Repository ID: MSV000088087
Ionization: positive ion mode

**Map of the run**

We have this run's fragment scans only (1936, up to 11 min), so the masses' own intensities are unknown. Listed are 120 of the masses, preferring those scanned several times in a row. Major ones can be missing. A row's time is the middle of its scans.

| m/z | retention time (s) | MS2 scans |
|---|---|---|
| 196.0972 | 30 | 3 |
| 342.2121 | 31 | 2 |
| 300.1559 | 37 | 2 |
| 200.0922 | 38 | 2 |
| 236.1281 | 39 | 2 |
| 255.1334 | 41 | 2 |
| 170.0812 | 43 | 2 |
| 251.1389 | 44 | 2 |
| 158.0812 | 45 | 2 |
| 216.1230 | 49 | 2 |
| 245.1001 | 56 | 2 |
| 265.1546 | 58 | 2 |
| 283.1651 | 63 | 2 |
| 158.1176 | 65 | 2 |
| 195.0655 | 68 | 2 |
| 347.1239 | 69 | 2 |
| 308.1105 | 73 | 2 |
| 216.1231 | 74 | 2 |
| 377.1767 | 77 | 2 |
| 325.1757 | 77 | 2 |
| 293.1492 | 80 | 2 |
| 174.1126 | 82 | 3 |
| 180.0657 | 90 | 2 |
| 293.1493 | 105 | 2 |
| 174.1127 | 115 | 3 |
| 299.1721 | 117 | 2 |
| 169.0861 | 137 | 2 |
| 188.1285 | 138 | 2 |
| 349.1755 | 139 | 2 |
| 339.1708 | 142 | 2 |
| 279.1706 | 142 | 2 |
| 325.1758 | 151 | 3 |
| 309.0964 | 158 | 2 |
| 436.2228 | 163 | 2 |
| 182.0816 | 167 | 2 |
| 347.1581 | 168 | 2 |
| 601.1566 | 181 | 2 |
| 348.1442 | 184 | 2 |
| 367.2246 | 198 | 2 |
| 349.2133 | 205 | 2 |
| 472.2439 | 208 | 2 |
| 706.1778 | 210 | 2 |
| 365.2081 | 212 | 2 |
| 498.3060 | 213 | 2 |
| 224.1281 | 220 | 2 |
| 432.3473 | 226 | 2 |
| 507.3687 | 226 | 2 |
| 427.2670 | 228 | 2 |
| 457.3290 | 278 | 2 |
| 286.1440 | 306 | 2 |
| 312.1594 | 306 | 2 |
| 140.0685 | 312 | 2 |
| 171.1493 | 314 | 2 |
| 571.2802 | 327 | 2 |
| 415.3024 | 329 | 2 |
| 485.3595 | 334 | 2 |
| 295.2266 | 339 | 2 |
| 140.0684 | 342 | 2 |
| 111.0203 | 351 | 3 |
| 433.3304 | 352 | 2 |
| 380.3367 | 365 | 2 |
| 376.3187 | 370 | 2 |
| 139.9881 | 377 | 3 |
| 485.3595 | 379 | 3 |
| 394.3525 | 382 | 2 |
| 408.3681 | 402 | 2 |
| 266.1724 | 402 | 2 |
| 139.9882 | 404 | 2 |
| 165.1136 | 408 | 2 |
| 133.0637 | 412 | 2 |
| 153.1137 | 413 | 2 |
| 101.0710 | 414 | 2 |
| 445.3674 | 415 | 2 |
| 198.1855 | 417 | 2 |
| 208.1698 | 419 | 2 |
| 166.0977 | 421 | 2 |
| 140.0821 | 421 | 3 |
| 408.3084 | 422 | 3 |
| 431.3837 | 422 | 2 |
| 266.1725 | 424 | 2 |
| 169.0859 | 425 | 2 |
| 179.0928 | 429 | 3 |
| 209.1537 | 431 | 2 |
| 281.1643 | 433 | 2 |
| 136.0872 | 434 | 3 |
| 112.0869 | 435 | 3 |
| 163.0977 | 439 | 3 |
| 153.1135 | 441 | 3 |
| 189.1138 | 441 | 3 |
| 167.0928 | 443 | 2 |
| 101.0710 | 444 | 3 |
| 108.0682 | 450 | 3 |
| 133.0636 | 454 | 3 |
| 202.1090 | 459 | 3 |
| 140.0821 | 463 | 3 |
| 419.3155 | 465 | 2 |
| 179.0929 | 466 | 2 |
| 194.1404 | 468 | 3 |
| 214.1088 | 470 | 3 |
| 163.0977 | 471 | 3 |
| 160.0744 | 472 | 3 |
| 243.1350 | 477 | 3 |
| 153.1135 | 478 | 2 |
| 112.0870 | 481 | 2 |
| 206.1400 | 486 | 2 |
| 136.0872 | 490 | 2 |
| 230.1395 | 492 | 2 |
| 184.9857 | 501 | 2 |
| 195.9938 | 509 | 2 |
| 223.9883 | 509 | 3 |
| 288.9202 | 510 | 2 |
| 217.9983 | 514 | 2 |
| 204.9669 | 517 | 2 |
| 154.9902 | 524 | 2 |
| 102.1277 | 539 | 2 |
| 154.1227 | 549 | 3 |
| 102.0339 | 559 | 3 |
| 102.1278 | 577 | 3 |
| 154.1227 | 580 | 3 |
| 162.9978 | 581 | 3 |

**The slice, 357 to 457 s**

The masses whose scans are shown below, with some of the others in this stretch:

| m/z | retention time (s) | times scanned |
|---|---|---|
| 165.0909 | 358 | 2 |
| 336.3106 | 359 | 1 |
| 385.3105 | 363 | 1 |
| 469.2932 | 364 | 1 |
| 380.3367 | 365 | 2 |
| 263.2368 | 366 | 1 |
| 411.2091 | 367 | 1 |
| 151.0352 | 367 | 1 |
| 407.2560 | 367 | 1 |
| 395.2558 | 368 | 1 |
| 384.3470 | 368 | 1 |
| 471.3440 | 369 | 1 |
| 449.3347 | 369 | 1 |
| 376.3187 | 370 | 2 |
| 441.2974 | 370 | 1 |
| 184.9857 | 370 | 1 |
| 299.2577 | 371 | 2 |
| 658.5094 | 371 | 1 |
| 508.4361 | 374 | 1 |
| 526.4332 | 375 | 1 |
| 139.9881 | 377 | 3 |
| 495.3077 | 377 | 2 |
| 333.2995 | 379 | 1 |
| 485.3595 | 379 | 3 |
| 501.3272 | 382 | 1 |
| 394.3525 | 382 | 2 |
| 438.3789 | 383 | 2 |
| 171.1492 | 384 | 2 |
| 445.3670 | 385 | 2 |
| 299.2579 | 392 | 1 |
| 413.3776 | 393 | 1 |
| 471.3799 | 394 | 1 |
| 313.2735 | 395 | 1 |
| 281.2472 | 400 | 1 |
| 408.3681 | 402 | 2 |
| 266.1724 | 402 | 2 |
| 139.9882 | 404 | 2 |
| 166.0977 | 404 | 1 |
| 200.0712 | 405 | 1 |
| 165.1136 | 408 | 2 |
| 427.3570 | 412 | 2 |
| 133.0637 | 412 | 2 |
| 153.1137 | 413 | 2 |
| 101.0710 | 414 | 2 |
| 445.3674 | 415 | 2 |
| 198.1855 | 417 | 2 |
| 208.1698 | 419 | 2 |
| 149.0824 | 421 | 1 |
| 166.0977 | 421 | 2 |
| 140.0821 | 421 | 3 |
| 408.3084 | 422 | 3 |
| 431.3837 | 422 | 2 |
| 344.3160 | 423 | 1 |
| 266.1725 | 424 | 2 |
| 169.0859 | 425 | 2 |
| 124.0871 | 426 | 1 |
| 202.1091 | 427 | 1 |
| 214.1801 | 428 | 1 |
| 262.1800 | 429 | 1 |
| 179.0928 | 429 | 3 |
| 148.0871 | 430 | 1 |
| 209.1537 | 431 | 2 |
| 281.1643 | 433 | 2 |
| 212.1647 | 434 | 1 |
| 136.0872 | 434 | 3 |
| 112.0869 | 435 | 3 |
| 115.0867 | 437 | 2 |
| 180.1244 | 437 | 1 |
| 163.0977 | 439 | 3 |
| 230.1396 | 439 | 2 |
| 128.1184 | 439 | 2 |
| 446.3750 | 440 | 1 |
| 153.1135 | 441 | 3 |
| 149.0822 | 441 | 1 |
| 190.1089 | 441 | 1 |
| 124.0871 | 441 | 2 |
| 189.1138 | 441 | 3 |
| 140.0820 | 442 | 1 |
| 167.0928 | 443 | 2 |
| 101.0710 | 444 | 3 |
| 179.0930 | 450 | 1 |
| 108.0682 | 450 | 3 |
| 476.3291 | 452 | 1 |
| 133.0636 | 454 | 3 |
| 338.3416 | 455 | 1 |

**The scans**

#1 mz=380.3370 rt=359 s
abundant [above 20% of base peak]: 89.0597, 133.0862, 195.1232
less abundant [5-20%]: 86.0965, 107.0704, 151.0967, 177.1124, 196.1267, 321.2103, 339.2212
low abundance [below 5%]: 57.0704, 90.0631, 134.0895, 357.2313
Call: Tentatively 3,6,9,12-Tetraoxatetracosan-1-ol, CCCCCCCCCCCCOCCOCCOCCOCCO or a related isomer (C20H42O5, [M+NH4]+). Estimated probability 0.69. Likely class: Organooxygen compounds.
Fragment ions:
- 195.1232 C8H19O5+
- 151.0967 C6H15O4+
- 107.0704 C4H11O3+

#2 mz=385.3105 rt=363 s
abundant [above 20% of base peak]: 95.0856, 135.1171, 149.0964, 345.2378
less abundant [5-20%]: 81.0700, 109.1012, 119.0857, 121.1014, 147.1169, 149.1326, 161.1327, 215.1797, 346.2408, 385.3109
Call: Composition C26H41O2+; not identified further. Estimated probability 0.96. Likely class: Steroids and steroid derivatives.
Fragment ions:
- 385.3109 C26H41O2+ precursor
- 215.1797 C16H23+
- 161.1327 C12H17+
- 149.1326 C11H17+
- 149.0964 C10H13O+
- 147.1169 C11H15+
- 135.1171 C10H15+
- 121.1014 C9H13+
- 119.0857 C9H11+
- 109.1012 C8H13+
- 95.0856 C7H11+
- 81.0700 C6H9+

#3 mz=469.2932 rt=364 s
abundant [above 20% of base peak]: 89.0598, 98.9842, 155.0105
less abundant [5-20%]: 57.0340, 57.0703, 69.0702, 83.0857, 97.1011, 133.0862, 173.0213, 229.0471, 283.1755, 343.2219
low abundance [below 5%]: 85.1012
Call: Probably LPG O-16:1, C22H45O8P, as [M+H]+. Estimated probability 0.90.
Fragment ions:
- 229.0471 C6H14O7P+
- 173.0213 C3H10O6P+
- 155.0105 C3H8O5P+
- 133.0862 C6H13O3+
- 98.9842 H4O4P+
- 97.1011 C7H13+
- 89.0598 C4H9O2+
- 85.1012 C6H13+
- 83.0857 C6H11+
- 69.0702 C5H9+
- 57.0703 C4H9+
- 57.0340 C3H5O+

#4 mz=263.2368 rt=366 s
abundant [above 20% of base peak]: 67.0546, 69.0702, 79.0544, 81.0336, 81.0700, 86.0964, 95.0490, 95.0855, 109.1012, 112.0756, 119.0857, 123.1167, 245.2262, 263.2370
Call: Precursor loses H2O to 245.2262. Fragments with one fitting formula: 123.1167 C9H15+, 119.0857 C9H11+, 109.1012 C8H13+, 95.0855 C7H11+, 95.0490 C6H7O+, 81.0700 C6H9+, 81.0336 C5H5O+, 79.0544 C6H7+, 69.0702 C5H9+, 67.0546 C5H7+.

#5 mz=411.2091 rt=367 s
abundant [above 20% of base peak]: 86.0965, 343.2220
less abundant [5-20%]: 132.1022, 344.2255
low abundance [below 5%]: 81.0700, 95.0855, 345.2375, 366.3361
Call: Fragments with one fitting formula: 132.1022 C6H14NO2+, 86.0965 C5H12N+.

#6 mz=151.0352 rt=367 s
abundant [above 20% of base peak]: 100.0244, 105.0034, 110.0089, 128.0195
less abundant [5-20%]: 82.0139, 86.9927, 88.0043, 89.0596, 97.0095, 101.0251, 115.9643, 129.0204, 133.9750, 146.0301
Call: Likely magnesium adduct ion: MgC5H7N2O2+. Estimated probability 0.79.

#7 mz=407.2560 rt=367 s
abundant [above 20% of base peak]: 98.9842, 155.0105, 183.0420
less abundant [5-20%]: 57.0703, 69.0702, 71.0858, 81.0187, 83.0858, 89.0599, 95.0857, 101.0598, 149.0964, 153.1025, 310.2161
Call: Formula candidates: C20H40O6P+, score 0.67. Top candidate: [M+H]+ of C20H39O6P. Assuming C20H40O6P+: assigned product ions: 183.0420 C5H12O5P+, 155.0105 C3H8O5P+, 149.0964 C10H13O+, 101.0598 C5H9O2+, 98.9842 H4O4P+, 95.0857 C7H11+, 89.0599 C4H9O2+, 83.0858 C6H11+, 71.0858 C5H11+, 69.0702 C5H9+, 57.0703 C4H9+.

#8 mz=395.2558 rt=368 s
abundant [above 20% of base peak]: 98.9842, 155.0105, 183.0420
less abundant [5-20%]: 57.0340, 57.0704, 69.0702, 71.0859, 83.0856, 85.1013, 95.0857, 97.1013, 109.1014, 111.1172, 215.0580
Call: A weak lead: LPA O-16:1, C19H39O6P, [M+H]+. Estimated probability 0.56.
Fragment ions:
- 183.0420 C5H12O5P+
- 155.0105 C3H8O5P+
- 111.1172 C8H15+
- 109.1014 C8H13+
- 98.9842 H4O4P+
- 97.1013 C7H13+
- 95.0857 C7H11+
- 85.1013 C6H13+
- 83.0856 C6H11+
- 71.0859 C5H11+
- 69.0702 C5H9+
- 57.0704 C4H9+
- 57.0340 C3H5O+

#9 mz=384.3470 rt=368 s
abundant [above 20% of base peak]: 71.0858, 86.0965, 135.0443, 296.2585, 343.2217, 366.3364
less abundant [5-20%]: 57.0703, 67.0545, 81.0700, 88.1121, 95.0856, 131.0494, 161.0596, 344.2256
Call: Likely formula C23H45NO3 ([M+H]+, ion C23H46NO3+). Estimated probability 0.95. Likely class: Fatty Acyls.
Possible structures for C23H45NO3 [M+H]+ (probability):
- 18-oxo-18-(pentylamino)octadecanoic acid, CCCCCNC(=O)CCCCCCCCCCCCCCCCC(=O)O, p=31%
- CCC(C)CNC(=O)CCCCCCCCCCCCCCCCC(=O)O (in silico), p=5%
- none of these, p=64%
Fragment ions:
- 366.3364 C23H44NO2+
- 296.2585 C18H34NO2+
- 95.0856 C7H11+
- 88.1121 C5H14N+
- 86.0965 C5H12N+
- 81.0700 C6H9+
- 71.0858 C5H11+
- 67.0545 C5H7+
- 57.0703 C4H9+

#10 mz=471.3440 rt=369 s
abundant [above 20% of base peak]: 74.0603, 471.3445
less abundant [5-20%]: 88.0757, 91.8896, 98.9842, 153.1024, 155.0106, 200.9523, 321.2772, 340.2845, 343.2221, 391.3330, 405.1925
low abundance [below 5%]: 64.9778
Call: Fragments with one fitting formula: 153.1024 C8H13N2O+, 88.0757 C4H10NO+, 74.0603 C3H8NO+.

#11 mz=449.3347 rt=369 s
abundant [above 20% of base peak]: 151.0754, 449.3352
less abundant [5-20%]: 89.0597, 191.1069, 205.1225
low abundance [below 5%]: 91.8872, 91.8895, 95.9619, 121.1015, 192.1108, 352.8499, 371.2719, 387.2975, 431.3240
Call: Precursor loses H2O to 431.3240. Fragments with one fitting formula: 121.1015 C9H13+, 89.0597 C4H9O2+.

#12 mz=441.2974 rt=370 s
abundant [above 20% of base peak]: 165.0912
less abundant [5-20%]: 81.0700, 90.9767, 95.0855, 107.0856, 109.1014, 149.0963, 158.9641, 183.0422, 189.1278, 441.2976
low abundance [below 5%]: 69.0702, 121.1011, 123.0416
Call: Best ion formula, uncertain: C26H42NaO4+. Estimated probability 0.51.
Possible structures for C26H42O4 [M+Na]+ (probability):
- 11'-Carboxy-alpha-chromanol, Cc1c(C)c2c(c(C)c1O)CCC(C)(CCCC(C)CCCC(C)CCC(=O)O)O2, p=29%
- Cc1c(C)c2c(c(C)c1OCOCO)CCC(C)(C=CCC(C)CCCC(C)C)O2, p=11%
- none of these, p=60%
Fragment ions:
- 441.2976 C26H42NaO4+ precursor
- 189.1278 C13H17O+
- 183.0422 C10H8NaO2+
- 165.0912 C10H13O2+
- 149.0963 C10H13O+
- 123.0416 C5H8NaO2+
- 121.1011 C9H13+
- 109.1014 C8H13+
- 107.0856 C8H11+
- 95.0855 C7H11+
- 81.0700 C6H9+
- 69.0702 C5H9+

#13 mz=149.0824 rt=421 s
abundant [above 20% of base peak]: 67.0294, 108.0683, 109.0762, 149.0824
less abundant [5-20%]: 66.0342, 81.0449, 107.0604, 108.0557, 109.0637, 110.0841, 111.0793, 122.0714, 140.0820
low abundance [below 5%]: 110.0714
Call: Composition C7H9N4+; not identified further. Estimated probability 1.00.
Fragment ions:
- 149.0824 C7H9N4+ precursor
- 122.0714 C6H8N3+
- 110.0714 C5H8N3+
- 109.0762 C6H9N2+
- 108.0683 C6H8N2+•
- 108.0557 C5H6N3+
- 107.0604 C6H7N2+
- 81.0449 C4H5N2+
- 67.0294 C3H3N2+
- 66.0342 C4H4N+

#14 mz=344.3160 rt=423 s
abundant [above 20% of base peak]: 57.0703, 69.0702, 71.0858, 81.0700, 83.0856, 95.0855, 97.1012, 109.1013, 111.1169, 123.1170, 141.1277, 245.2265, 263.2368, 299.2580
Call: Likely formula C20H38O3 ([M+NH4]+, ion C20H42NO3+). Estimated probability 0.97.
Fragment ions:
- 299.2580 C18H35O3+
- 263.2368 C18H31O+
- 245.2265 C18H29+
- 141.1277 C9H17O+
- 123.1170 C9H15+
- 111.1169 C8H15+
- 109.1013 C8H13+
- 97.1012 C7H13+
- 95.0855 C7H11+
- 83.0856 C6H11+
- 81.0700 C6H9+
- 71.0858 C5H11+
- 69.0702 C5H9+
- 57.0703 C4H9+

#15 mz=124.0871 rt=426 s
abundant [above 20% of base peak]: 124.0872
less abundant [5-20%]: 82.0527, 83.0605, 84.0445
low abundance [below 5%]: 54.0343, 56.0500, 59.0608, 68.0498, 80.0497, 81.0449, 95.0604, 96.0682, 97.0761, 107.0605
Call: Composition C6H10N3+; not identified further. Estimated probability 1.00.
Fragment ions:
- 124.0872 C6H10N3+ precursor
- 107.0605 C6H7N2+
- 97.0761 C5H9N2+
- 95.0604 C5H7N2+
- 83.0605 C4H7N2+
- 81.0449 C4H5N2+
- 68.0498 C4H6N+
- 56.0500 C3H6N+
- 54.0343 C3H4N+

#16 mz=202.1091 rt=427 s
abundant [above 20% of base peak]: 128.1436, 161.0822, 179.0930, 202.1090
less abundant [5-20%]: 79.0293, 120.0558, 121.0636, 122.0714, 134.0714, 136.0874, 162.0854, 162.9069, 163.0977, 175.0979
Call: Composition C10H12N5+; not identified further. Estimated probability 0.98.
Fragment ions:
- 202.1090 C10H12N5+ precursor
- 175.0979 C9H11N4+
- 163.0977 C8H11N4+
- 161.0822 C8H9N4+
- 136.0874 C7H10N3+
- 134.0714 C7H8N3+
- 122.0714 C6H8N3+
- 120.0558 C6H6N3+
- 79.0293 C4H3N2+

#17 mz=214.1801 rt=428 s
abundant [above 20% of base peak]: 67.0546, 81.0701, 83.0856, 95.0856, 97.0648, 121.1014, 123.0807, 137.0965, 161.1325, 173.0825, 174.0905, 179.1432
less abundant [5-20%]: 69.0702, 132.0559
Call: Likely formula C12H20O2 ([M+NH4]+, ion C12H24NO2+). Estimated probability 0.90.
Fragment ions:
- 179.1432 C12H19O+
- 161.1325 C12H17+
- 137.0965 C9H13O+
- 121.1014 C9H13+
- 97.0648 C6H9O+
- 95.0856 C7H11+
- 83.0856 C6H11+
- 81.0701 C6H9+
- 69.0702 C5H9+
- 67.0546 C5H7+

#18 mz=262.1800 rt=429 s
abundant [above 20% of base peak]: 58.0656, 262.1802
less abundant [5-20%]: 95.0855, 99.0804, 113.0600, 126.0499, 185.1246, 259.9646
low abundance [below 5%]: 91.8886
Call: Composition C16H24NO2+; not identified further. Estimated probability 0.97.
Possible structures (probability):
- Axomadol, COc1cccc(C2(O)CC(O)CCC2CN(C)C)c1 as [M+H-H2O]+, p=20%
- (2,2,6,6-tetramethylpiperidin-4-yl) benzoate, CC1(C)CC(OC(=O)c2ccccc2)CC(C)(C)N1 as [M+H]+, p=3%
- none of these, p=77%
Fragment ions:
- 262.1802 C16H24NO2+ precursor
- 113.0600 C6H9O2+
- 99.0804 C6H11O+
- 95.0855 C7H11+
- 58.0656 C3H8N+

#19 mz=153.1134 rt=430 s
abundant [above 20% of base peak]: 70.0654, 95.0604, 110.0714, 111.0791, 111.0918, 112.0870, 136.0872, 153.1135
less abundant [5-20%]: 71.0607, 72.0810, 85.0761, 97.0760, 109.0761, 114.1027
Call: Composition C7H13N4+; not identified further. Estimated probability 1.00.
Fragment ions:
- 153.1135 C7H13N4+ precursor
- 136.0872 C7H10N3+
- 114.1027 C5H12N3+
- 112.0870 C5H10N3+
- 111.0918 C6H11N2+
- 110.0714 C5H8N3+
- 109.0761 C6H9N2+
- 97.0760 C5H9N2+
- 95.0604 C5H7N2+
- 85.0761 C4H9N2+
- 72.0810 C4H10N+
- 71.0607 C3H7N2+
- 70.0654 C4H8N+

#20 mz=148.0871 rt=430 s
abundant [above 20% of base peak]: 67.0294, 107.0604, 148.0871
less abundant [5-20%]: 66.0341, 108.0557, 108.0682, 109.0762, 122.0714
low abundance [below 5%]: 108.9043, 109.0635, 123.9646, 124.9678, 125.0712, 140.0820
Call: Composition C8H10N3+; not identified further. Estimated probability 1.00.
Fragment ions:
- 148.0871 C8H10N3+ precursor
- 122.0714 C6H8N3+
- 109.0762 C6H9N2+
- 108.0682 C6H8N2+•
- 108.0557 C5H6N3+
- 107.0604 C6H7N2+
- 67.0294 C3H3N2+
- 66.0341 C4H4N+

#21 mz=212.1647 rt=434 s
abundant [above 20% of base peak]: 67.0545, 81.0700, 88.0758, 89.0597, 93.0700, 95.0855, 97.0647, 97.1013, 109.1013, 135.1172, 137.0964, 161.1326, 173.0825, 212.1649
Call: Composition C12H22NO2+; not identified further. Estimated probability 0.99.
Fragment ions:
- 212.1649 C12H22NO2+ precursor
- 137.0964 C9H13O+
- 135.1172 C10H15+
- 109.1013 C8H13+
- 97.1013 C7H13+
- 97.0647 C6H9O+
- 95.0855 C7H11+
- 93.0700 C7H9+
- 88.0758 C4H10NO+
- 81.0700 C6H9+
- 67.0545 C5H7+

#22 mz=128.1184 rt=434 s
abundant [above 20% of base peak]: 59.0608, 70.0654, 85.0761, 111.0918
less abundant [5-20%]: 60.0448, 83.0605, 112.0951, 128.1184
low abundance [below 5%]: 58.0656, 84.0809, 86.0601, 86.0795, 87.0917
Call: Composition C6H14N3+; not identified further. Estimated probability 1.00.
Possible structures for C6H13N3 [M+H]+ (probability):
- 2-(2-methyl-4,5-dihydroimidazol-1-yl)ethanamine, CC1=NCCN1CCN, p=10%
- none of these, p=90%
Fragment ions:
- 128.1184 C6H14N3+ precursor
- 111.0918 C6H11N2+
- 85.0761 C4H9N2+
- 83.0605 C4H7N2+
- 70.0654 C4H8N+
- 59.0608 C2H7N2+

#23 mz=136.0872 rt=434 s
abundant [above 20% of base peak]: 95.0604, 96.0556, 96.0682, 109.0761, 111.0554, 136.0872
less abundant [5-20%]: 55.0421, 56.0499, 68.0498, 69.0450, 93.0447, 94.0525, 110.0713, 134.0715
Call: Composition C7H10N3+; not identified further. Estimated probability 0.94.
Fragment ions:
- 136.0872 C7H10N3+ precursor
- 110.0713 C5H8N3+
- 109.0761 C6H9N2+
- 96.0556 C4H6N3+
- 95.0604 C5H7N2+
- 94.0525 C5H6N2+•
- 93.0447 C5H5N2+
- 69.0450 C3H5N2+
- 68.0498 C4H6N+
- 56.0499 C3H6N+

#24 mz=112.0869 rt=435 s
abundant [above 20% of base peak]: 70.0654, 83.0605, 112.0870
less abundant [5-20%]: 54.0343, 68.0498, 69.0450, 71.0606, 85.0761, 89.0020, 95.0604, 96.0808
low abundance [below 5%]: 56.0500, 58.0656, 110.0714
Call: Likely formula C5H9N3 ([M+H]+, ion C5H10N3+). Estimated probability 0.94.
Fragment ions:
- 112.0870 C5H10N3+ precursor
- 95.0604 C5H7N2+
- 85.0761 C4H9N2+
- 83.0605 C4H7N2+
- 71.0606 C3H7N2+
- 70.0654 C4H8N+
- 69.0450 C3H5N2+
- 68.0498 C4H6N+
- 58.0656 C3H8N+
- 56.0500 C3H6N+
- 54.0343 C3H4N+

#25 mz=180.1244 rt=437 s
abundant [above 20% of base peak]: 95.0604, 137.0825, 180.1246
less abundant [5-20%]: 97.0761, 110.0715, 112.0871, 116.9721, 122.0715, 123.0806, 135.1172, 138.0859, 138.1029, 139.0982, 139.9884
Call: Composition C8H14N5+; not identified further. Estimated probability 0.99.
Fragment ions:
- 180.1246 C8H14N5+ precursor
- 139.0982 C6H11N4+
- 138.1029 C7H12N3+
- 137.0825 C6H9N4+
- 122.0715 C6H8N3+
- 112.0871 C5H10N3+
- 110.0715 C5H8N3+
- 97.0761 C5H9N2+
- 95.0604 C5H7N2+

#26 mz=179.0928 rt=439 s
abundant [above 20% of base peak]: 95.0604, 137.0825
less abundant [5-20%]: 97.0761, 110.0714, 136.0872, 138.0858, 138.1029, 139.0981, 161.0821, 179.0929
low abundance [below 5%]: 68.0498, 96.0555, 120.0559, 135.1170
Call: Composition C8H11N4O+; not identified further. Estimated probability 0.96.
Fragment ions:
- 179.0929 C8H11N4O+ precursor
- 161.0821 C8H9N4+
- 137.0825 C6H9N4+
- 136.0872 C7H10N3+
- 120.0559 C6H6N3+
- 110.0714 C5H8N3+
- 97.0761 C5H9N2+
- 96.0555 C4H6N3+
- 95.0604 C5H7N2+
- 68.0498 C4H6N+

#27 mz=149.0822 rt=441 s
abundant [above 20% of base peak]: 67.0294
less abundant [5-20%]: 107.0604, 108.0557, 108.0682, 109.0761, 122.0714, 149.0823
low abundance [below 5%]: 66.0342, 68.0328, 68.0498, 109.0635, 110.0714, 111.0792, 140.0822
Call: Composition C7H9N4+; not identified further. Estimated probability 1.00.
Fragment ions:
- 149.0823 C7H9N4+ precursor
- 122.0714 C6H8N3+
- 109.0761 C6H9N2+
- 108.0682 C6H8N2+•
- 108.0557 C5H6N3+
- 107.0604 C6H7N2+
- 67.0294 C3H3N2+
- 66.0342 C4H4N+

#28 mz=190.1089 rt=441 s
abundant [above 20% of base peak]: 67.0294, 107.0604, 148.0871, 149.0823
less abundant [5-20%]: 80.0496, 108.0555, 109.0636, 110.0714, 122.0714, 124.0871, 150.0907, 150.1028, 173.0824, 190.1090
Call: Composition C9H12N5+; not identified further. Estimated probability 0.99.
Fragment ions:
- 190.1090 C9H12N5+ precursor
- 173.0824 C9H9N4+
- 150.1028 C8H12N3+
- 149.0823 C7H9N4+
- 148.0871 C8H10N3+
- 124.0871 C6H10N3+
- 122.0714 C6H8N3+
- 110.0714 C5H8N3+
- 108.0555 C5H6N3+
- 107.0604 C6H7N2+
- 80.0496 C5H6N+
- 67.0294 C3H3N2+

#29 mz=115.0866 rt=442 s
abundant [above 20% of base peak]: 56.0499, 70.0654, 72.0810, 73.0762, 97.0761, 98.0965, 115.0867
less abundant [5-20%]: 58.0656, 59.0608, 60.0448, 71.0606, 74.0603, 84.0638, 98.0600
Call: Likely formula C5H10N2O ([M+H]+, ion C5H11N2O+). Estimated probability 0.91.
Fragment ions:
- 115.0867 C5H11N2O+ precursor
- 98.0600 C5H8NO+
- 97.0761 C5H9N2+
- 74.0603 C3H8NO+
- 73.0762 C3H9N2+
- 72.0810 C4H10N+
- 71.0606 C3H7N2+
- 70.0654 C4H8N+
- 60.0448 C2H6NO+
- 59.0608 C2H7N2+
- 58.0656 C3H8N+
- 56.0499 C3H6N+

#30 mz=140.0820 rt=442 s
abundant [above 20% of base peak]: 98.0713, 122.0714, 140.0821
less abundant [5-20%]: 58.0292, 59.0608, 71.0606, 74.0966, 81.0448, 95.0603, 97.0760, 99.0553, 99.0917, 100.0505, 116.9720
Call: Likely formula C6H9N3O ([M+H]+, ion C6H10N3O+). Estimated probability 0.85.
Fragment ions:
- 140.0821 C6H10N3O+ precursor
- 122.0714 C6H8N3+
- 100.0505 C3H6N3O+
- 99.0553 C4H7N2O+
- 98.0713 C4H8N3+
- 97.0760 C5H9N2+
- 95.0603 C5H7N2+
- 81.0448 C4H5N2+
- 71.0606 C3H7N2+
- 59.0608 C2H7N2+
- 58.0292 C2H4NO+

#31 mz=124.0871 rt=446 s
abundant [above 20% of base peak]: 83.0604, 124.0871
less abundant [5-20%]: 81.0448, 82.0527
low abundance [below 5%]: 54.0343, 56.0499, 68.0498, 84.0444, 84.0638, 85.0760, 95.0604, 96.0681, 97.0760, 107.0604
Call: Composition C6H10N3+; not identified further. Estimated probability 1.00.
Fragment ions:
- 124.0871 C6H10N3+ precursor
- 107.0604 C6H7N2+
- 97.0760 C5H9N2+
- 95.0604 C5H7N2+
- 83.0604 C4H7N2+
- 81.0448 C4H5N2+
- 68.0498 C4H6N+
- 56.0499 C3H6N+
- 54.0343 C3H4N+

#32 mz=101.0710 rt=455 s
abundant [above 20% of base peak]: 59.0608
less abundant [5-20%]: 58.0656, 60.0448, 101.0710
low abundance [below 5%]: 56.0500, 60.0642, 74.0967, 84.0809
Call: Likely formula C4H8N2O ([M+H]+, ion C4H9N2O+). Estimated probability 0.80.
Fragment ions:
- 101.0710 C4H9N2O+ precursor
- 60.0448 C2H6NO+
- 59.0608 C2H7N2+
- 58.0656 C3H8N+
- 56.0500 C3H6N+

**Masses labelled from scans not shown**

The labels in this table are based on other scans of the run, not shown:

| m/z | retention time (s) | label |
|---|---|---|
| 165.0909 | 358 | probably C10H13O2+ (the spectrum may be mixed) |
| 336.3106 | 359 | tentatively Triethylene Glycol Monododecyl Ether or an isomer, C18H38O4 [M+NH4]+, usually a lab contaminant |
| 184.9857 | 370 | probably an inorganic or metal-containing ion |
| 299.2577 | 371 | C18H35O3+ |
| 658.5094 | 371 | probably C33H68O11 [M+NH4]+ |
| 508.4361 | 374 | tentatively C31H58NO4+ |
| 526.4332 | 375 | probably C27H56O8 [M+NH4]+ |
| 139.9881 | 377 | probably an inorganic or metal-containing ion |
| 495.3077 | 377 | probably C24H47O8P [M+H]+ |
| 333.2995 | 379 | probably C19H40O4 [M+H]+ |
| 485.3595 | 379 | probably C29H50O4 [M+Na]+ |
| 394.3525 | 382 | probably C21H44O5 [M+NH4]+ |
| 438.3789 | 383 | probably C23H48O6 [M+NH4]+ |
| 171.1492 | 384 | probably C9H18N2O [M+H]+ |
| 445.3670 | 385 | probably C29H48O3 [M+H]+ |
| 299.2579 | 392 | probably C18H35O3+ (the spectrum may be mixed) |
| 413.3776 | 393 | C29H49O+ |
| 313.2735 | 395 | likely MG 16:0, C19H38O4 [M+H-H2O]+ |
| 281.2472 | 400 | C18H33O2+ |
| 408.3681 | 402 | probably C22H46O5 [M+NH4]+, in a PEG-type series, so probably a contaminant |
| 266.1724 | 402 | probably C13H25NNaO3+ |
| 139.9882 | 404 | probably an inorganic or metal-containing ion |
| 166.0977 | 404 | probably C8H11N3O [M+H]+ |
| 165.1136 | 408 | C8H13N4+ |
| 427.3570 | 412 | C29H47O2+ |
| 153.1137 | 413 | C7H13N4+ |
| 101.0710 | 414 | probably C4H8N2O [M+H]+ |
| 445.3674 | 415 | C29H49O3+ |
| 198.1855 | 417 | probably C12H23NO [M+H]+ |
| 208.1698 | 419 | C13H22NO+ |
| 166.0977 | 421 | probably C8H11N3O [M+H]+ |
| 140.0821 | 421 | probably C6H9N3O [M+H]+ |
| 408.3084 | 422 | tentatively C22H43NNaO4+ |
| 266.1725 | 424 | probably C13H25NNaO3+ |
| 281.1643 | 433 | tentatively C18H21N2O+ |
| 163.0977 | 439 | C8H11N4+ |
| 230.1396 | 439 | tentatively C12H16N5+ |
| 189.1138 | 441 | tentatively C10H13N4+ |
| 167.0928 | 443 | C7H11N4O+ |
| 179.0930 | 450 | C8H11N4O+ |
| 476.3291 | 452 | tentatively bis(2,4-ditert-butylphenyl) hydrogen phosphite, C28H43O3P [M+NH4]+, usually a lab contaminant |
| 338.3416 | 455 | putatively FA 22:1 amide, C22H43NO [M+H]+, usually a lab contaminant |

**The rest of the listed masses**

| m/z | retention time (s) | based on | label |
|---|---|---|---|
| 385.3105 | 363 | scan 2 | C26H41O2+ |
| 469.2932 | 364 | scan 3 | likely LPG O-16:1, C22H45O8P [M+H]+ |
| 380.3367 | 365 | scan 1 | tentatively 3,6,9,12-Tetraoxatetracosan-1-ol or an isomer, C20H42O5 [M+NH4]+, usually a lab contaminant |
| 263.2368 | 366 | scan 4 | unassigned |
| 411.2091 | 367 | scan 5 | unassigned |
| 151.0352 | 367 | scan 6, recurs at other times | probably a magnesium adduct ion (perhaps background, or a peak's tail) |
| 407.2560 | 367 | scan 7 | unassigned |
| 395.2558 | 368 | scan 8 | tentatively LPA O-16:1, C19H39O6P [M+H]+ |
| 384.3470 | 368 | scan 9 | probably C23H45NO3 [M+H]+ |
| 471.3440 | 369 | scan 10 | unassigned |
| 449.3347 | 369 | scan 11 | unassigned |
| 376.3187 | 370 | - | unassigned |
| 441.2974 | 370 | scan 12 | tentatively C26H42NaO4+ |
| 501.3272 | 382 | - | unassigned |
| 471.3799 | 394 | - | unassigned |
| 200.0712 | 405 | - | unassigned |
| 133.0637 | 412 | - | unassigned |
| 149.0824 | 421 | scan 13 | C7H9N4+ |
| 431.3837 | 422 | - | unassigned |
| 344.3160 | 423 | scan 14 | probably C20H38O3 [M+NH4]+ |
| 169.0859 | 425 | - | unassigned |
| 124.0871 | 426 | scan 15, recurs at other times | C6H10N3+ (perhaps background, or a peak's tail) |
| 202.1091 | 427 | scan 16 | C10H12N5+ |
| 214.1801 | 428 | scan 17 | probably C12H20O2 [M+NH4]+ |
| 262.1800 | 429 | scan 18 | C16H24NO2+ |
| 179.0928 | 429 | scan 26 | C8H11N4O+ |
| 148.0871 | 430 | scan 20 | C8H10N3+ |
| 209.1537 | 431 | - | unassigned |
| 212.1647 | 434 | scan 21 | C12H22NO2+ |
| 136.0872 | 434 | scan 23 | C7H10N3+ |
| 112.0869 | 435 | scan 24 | probably C5H9N3 [M+H]+ |
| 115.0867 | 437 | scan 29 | probably C5H10N2O [M+H]+ |
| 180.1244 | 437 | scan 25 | C8H14N5+ |
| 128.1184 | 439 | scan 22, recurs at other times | C6H14N3+ (perhaps background, or a peak's tail) |
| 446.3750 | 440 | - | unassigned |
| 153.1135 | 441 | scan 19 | C7H13N4+ |
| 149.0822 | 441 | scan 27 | C7H9N4+ |
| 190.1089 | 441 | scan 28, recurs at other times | C9H12N5+ (perhaps background, or a peak's tail) |
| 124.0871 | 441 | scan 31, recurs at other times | C6H10N3+ (perhaps background, or a peak's tail) |
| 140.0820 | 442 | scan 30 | probably C6H9N3O [M+H]+ |
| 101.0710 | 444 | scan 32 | probably C4H8N2O [M+H]+ |
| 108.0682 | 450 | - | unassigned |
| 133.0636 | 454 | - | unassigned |